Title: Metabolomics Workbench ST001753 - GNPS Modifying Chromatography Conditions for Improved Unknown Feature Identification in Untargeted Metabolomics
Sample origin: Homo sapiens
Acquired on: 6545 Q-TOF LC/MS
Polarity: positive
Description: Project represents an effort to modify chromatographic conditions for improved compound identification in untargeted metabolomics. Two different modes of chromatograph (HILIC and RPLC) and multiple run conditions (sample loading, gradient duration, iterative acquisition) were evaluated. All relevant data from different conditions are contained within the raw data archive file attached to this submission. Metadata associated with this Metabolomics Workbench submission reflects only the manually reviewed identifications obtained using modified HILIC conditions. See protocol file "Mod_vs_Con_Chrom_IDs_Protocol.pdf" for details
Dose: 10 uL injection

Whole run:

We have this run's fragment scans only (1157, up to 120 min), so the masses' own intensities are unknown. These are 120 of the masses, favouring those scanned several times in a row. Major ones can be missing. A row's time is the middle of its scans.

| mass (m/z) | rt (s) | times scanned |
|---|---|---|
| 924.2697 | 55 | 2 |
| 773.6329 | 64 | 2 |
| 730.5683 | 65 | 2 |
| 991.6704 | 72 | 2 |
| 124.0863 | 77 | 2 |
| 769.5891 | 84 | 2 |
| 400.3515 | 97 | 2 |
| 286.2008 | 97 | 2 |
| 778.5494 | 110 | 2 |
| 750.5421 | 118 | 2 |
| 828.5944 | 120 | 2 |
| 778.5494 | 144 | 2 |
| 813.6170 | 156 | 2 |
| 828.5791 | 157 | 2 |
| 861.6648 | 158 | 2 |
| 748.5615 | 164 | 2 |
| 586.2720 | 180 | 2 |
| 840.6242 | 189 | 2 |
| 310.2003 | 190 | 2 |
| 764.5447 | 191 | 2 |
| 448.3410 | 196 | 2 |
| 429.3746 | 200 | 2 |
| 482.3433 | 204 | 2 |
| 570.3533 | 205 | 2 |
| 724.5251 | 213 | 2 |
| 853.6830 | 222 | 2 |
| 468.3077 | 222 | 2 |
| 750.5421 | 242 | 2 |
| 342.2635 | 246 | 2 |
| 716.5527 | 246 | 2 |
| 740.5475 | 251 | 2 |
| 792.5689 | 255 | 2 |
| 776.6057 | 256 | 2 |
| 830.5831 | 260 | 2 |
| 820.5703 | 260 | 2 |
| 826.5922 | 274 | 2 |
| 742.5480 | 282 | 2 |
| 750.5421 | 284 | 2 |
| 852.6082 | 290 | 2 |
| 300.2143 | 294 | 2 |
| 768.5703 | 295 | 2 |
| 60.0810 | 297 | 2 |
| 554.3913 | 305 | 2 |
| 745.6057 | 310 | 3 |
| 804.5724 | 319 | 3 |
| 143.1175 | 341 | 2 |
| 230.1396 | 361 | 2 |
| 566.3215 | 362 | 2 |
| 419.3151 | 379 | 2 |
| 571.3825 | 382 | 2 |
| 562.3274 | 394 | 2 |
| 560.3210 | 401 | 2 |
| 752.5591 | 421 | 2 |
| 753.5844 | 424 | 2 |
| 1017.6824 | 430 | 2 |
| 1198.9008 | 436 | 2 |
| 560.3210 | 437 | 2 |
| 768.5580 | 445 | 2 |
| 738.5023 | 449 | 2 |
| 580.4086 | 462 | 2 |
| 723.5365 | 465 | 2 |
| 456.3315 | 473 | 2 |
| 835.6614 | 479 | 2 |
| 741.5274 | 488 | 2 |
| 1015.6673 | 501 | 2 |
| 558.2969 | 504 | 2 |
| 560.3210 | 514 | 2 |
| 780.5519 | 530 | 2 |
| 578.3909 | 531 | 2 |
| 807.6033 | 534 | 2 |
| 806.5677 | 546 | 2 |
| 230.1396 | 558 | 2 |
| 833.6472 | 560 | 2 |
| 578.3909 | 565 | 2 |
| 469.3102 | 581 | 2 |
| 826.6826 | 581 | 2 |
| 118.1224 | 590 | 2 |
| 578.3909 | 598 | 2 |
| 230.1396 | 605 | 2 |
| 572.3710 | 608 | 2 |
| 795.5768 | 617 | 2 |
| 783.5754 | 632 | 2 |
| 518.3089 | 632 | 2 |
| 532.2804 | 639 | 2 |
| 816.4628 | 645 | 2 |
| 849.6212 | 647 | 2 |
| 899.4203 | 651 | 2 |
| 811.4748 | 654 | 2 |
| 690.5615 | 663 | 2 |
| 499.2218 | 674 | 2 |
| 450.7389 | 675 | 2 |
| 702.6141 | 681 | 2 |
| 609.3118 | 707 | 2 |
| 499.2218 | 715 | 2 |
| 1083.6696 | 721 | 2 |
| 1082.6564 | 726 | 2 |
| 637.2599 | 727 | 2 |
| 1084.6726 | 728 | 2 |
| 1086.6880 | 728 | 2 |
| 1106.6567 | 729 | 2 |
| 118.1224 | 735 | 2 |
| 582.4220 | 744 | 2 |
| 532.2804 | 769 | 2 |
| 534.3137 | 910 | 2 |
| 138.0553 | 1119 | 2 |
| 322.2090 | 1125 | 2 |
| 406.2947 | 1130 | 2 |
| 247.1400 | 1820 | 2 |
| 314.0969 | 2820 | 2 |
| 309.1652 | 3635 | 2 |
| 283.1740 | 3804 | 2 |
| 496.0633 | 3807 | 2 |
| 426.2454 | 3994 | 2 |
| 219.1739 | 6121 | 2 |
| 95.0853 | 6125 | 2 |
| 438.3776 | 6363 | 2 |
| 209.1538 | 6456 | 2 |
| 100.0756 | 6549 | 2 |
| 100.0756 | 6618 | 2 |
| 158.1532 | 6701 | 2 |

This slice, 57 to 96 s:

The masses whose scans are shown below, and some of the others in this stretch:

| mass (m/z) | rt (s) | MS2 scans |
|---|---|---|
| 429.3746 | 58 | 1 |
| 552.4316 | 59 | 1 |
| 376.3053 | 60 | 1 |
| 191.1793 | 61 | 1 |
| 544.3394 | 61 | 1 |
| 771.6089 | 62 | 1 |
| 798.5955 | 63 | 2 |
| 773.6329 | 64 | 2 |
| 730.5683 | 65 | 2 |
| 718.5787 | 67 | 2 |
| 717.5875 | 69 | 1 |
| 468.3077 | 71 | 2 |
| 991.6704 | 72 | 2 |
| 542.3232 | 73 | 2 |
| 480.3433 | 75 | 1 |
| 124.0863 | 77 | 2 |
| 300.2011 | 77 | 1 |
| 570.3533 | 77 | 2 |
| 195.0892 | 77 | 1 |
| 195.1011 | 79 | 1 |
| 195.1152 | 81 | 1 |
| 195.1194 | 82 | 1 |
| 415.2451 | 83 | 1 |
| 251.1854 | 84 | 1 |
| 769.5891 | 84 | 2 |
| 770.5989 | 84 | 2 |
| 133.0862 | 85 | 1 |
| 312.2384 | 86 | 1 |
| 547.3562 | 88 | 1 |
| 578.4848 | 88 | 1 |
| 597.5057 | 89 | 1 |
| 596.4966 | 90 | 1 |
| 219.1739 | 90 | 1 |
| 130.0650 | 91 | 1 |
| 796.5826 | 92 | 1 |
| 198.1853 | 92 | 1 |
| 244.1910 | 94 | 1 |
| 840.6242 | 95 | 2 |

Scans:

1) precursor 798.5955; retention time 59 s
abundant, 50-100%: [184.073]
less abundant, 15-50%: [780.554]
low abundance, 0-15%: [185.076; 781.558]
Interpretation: Ion formula probably C45H85NO8P+. This scan alone may not settle the call. Confidence 0.78.

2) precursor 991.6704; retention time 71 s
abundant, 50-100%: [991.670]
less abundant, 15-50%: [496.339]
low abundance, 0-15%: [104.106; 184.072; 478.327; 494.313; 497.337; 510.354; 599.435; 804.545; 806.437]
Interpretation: Ion formula C48H101N2O14P2+; adduct and structure open. Confidence 0.99.
Peak formulas, by exact mass:
  104.106: C5H14NO+
  478.327: C24H49NO6P+
  991.670: precursor

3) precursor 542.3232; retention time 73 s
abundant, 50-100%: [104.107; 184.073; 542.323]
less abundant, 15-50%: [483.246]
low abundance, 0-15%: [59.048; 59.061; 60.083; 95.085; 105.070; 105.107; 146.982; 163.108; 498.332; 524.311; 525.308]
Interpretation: Likely the lipid LPC 20:5 (C28H48NO7P, [M+H]+). Confidence 0.79.
Peak formulas, by exact mass:
  59.048: C3H7O+
  95.085: C7H11+
  104.107: C5H14NO+
  105.070: C8H9+
  524.311: C28H47NO6P+ loss of H2O
  542.323: precursor

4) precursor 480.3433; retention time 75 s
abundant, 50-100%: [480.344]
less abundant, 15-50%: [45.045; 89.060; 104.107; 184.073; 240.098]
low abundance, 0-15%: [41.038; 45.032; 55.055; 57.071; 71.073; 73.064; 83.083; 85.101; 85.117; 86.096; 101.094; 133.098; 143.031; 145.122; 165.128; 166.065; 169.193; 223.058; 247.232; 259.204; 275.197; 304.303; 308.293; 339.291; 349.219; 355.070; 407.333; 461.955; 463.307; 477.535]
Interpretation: Likely the lipid LPC O-16:1 (C24H50NO6P, [M+H]+). Confidence 0.75.
Peak formulas, by exact mass:
  41.038: C3H5+
  45.032: C2H5O+
  55.055: C4H7+
  73.064: C4H9O+
  85.101: C6H13+
  86.096: C5H12N+
  104.107: C5H14NO+
  145.122: C8H17O2+
  165.128: C11H17O+
  240.098: C8H19NO5P+
  259.204: C18H27O+
  308.293: C20H38NO+
  480.344: precursor

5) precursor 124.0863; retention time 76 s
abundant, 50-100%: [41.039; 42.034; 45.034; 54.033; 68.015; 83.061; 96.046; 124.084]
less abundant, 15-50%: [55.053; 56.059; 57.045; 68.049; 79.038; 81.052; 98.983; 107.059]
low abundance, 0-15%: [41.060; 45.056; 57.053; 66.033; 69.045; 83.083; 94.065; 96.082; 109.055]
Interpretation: Mass differences fit NH3 to 107.059. Fragments with one fitting formula: 94.065 C6H8N+, 83.061 C4H7N2+, 69.045 C3H5N2+, 68.049 C4H6N+, 66.033 C4H4N+, 57.045 C2H5N2+, 55.053 C4H7+, 54.033 C3H4N+, 42.034 C2H4N+, 41.039 C3H5+. No confident formula. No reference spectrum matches.

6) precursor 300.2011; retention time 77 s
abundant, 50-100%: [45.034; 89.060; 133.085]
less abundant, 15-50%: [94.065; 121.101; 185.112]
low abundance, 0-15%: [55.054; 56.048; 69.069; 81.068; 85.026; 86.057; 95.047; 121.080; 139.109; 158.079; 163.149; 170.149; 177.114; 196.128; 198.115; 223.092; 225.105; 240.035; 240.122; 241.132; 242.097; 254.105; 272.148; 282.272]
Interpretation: [M+NH4]+ of C12H26O7; probably Hexaethylene glycol, OCCOCCOCCOCCOCCOCCO or a near isomer. Confidence 0.78.
Peak formulas, by exact mass:
  45.034: C2H5O+
  55.054: C4H7+
  69.069: C5H9+
  89.060: C4H9O2+
  121.101: C9H13+
  133.085: C6H13O3+
Chance of each structure for C12H26O7 [M+NH4]+:
  42% Hexaethylene glycol, OCCOCCOCCOCCOCCOCCO
  58% something else

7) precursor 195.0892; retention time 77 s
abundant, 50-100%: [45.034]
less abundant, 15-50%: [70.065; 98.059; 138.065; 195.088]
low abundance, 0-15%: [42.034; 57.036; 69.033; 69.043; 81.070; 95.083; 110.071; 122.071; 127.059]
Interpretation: Fragments with one fitting formula: 70.065 C4H8N+, 45.034 C2H5O+, 42.034 C2H4N+. Often a marker: 70.065 (proline immonium); isomers are possible. No confident formula. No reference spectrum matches.

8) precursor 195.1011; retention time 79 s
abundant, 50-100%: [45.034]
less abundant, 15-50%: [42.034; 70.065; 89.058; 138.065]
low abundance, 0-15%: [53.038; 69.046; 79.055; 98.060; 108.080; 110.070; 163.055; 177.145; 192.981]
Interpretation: Fragments with one fitting formula: 138.065 C6H8N3O+, 79.055 C6H7+, 70.065 C4H8N+, 53.038 C4H5+, 45.034 C2H5O+, 42.034 C2H4N+. Often a marker: 70.065 (proline immonium); isomers are possible. No confident formula. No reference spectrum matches.

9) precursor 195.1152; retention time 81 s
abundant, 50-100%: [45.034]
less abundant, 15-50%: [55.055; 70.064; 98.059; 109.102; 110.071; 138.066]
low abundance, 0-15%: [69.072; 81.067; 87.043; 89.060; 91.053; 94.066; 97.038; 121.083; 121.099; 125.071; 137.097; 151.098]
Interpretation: Fragments with one fitting formula: 109.102 C8H13+, 94.066 C6H8N+, 89.060 C4H9O2+, 55.055 C4H7+, 45.034 C2H5O+. No confident formula. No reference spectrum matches.

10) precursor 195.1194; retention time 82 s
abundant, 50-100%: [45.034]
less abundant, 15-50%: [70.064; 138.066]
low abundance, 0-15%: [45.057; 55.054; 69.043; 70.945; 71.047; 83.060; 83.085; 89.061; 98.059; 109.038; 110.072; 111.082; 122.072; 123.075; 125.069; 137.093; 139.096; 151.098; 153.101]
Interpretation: Fragments with one fitting formula: 83.085 C6H11+, 83.060 C4H7N2+, 70.064 C4H8N+. Often a marker: 70.064 (proline immonium); isomers are possible. No confident formula. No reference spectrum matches.

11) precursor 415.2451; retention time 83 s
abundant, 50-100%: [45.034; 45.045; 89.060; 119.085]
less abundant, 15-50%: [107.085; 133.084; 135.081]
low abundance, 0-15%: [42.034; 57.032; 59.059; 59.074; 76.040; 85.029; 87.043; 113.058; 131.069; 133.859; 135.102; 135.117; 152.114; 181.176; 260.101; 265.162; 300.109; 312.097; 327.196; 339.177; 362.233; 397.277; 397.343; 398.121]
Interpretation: Fragments with one fitting formula: 135.102 C6H15O3+, 135.081 C9H11O+, 119.085 C9H11+, 107.085 C8H11+, 89.060 C4H9O2+, 85.029 C4H5O2+, 45.034 C2H5O+, 42.034 C2H4N+. Often a marker: 89.060 (polyethylene glycol unit); isomers are possible. No confident formula. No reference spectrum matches.

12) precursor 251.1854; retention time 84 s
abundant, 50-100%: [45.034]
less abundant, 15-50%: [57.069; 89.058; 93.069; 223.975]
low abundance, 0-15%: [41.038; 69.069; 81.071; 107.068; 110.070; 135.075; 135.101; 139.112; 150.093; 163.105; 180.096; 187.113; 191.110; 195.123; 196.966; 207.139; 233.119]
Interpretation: Ion C12H27O5+, likely [M+H]+ of C12H26O5; structure open. Confidence 0.81.
Peak formulas, by exact mass:
  41.038: C3H5+
  45.034: C2H5O+
  57.069: C4H9+
  69.069: C5H9+
  81.071: C6H9+
  93.069: C7H9+
  135.101: C6H15O3+
  139.112: C9H15O+
  195.123: C8H19O5+ loss of C4H8

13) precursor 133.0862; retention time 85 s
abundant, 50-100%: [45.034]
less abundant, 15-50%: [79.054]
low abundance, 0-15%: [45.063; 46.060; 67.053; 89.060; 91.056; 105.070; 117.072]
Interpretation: Ion formula probably C6H13O3+. The call may need more than this one scan. Confidence 0.75.
Peak formulas, by exact mass:
  45.034: C2H5O+ loss of C4H8O2
  79.054: C6H7+ loss of 3 H2O
  89.060: C4H9O2+ loss of C2H4O
Chance of each structure for C6H12O3 [M+H]+:
  11% 9-Crown-3, C1COCCOCCO1
  7% Paraldehyde, CC1OC(C)OC(C)O1
  82% something else

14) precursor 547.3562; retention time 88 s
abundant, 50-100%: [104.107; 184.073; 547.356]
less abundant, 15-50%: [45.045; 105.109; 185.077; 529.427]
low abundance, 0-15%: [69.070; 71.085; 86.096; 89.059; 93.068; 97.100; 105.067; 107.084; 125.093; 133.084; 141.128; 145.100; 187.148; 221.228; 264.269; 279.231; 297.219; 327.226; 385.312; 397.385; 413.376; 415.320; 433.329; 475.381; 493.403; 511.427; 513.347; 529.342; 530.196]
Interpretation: Fragments with one fitting formula: 104.107 C5H14NO+, 97.100 C7H13+, 89.059 C4H9O2+, 86.096 C5H12N+, 71.085 C5H11+, 69.070 C5H9+. Often a marker: 104.107 (choline); isomers are possible. No confident formula. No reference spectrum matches.

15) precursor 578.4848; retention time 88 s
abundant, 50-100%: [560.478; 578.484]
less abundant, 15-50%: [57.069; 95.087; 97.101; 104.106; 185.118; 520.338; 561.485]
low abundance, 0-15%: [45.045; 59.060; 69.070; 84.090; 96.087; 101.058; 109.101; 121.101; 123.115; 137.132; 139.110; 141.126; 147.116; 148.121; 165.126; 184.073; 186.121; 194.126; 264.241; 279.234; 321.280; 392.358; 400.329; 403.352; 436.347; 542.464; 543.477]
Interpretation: Mass differences fit 2 H2O to 542.464. Fragments with one fitting formula: 147.116 C11H15+, 137.132 C10H17+, 121.101 C9H13+, 109.101 C8H13+, 97.101 C7H13+, 69.070 C5H9+, 59.060 C2H7N2+, 57.069 C4H9+. No confident formula. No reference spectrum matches.

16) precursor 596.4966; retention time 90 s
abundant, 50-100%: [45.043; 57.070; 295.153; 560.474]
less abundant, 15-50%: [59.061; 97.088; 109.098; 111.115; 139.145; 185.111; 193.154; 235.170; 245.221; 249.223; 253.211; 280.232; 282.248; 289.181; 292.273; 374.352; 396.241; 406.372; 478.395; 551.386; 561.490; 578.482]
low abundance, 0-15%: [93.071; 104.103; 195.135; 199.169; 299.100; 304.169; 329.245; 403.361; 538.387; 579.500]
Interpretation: Mass differences fit 2 H2O to 560.474. Fragments with one fitting formula: 59.061 C2H7N2+, 57.070 C4H9+. No confident formula. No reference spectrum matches.

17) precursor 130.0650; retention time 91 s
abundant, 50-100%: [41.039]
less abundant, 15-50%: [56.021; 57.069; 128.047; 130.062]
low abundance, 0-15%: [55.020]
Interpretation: Ion formula C9H8N+; adduct and structure open.

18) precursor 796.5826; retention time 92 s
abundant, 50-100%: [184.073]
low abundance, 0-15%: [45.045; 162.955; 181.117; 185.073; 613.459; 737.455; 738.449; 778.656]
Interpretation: Ion formula probably C45H83NO8P+. Confidence 0.88.

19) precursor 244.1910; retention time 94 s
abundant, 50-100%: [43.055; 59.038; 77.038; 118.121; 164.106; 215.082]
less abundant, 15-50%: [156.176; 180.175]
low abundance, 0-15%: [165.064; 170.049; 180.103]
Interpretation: Ion formula probably C13H26NO3+.

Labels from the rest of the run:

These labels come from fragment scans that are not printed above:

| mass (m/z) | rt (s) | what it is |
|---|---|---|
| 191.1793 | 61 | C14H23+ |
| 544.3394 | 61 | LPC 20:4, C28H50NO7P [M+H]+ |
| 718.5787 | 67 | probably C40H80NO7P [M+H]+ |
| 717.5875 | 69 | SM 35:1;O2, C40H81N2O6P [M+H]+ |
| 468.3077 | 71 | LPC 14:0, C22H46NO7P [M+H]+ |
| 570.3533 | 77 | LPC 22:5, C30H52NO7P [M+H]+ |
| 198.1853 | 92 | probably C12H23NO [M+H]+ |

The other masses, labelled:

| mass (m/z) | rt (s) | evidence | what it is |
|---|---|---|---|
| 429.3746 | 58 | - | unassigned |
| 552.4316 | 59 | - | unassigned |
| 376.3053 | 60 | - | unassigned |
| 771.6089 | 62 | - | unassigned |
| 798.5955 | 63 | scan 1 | tentatively C45H85NO8P+ |
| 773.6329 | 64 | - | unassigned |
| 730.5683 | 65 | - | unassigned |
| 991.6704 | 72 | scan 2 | C48H101N2O14P2+ |
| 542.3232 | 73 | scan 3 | likely LPC 20:5, C28H48NO7P [M+H]+ |
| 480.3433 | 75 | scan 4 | likely LPC O-16:1, C24H50NO6P [M+H]+ |
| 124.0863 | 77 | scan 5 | unassigned |
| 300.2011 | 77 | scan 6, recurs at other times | likely Hexaethylene glycol or an isomer, C12H26O7 [M+NH4]+, usually a lab contaminant (perhaps background, or a peak's tail) |
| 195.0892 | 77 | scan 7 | unassigned |
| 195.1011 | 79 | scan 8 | unassigned |
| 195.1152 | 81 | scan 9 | unassigned |
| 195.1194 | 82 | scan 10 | unassigned |
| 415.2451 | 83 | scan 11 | unassigned |
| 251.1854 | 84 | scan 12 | probably C12H26O5 [M+H]+ |
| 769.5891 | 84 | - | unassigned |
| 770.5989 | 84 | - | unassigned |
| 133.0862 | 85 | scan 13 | tentatively C6H13O3+ |
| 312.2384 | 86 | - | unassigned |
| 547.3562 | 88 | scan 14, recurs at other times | unassigned (perhaps background, or a peak's tail) |
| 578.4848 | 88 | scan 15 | unassigned |
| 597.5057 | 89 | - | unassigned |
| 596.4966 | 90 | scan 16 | unassigned |
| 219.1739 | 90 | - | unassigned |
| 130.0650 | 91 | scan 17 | probably C9H8N+ |
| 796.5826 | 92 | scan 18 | tentatively C45H83NO8P+ |
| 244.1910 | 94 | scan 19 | tentatively C13H26NO3+ |
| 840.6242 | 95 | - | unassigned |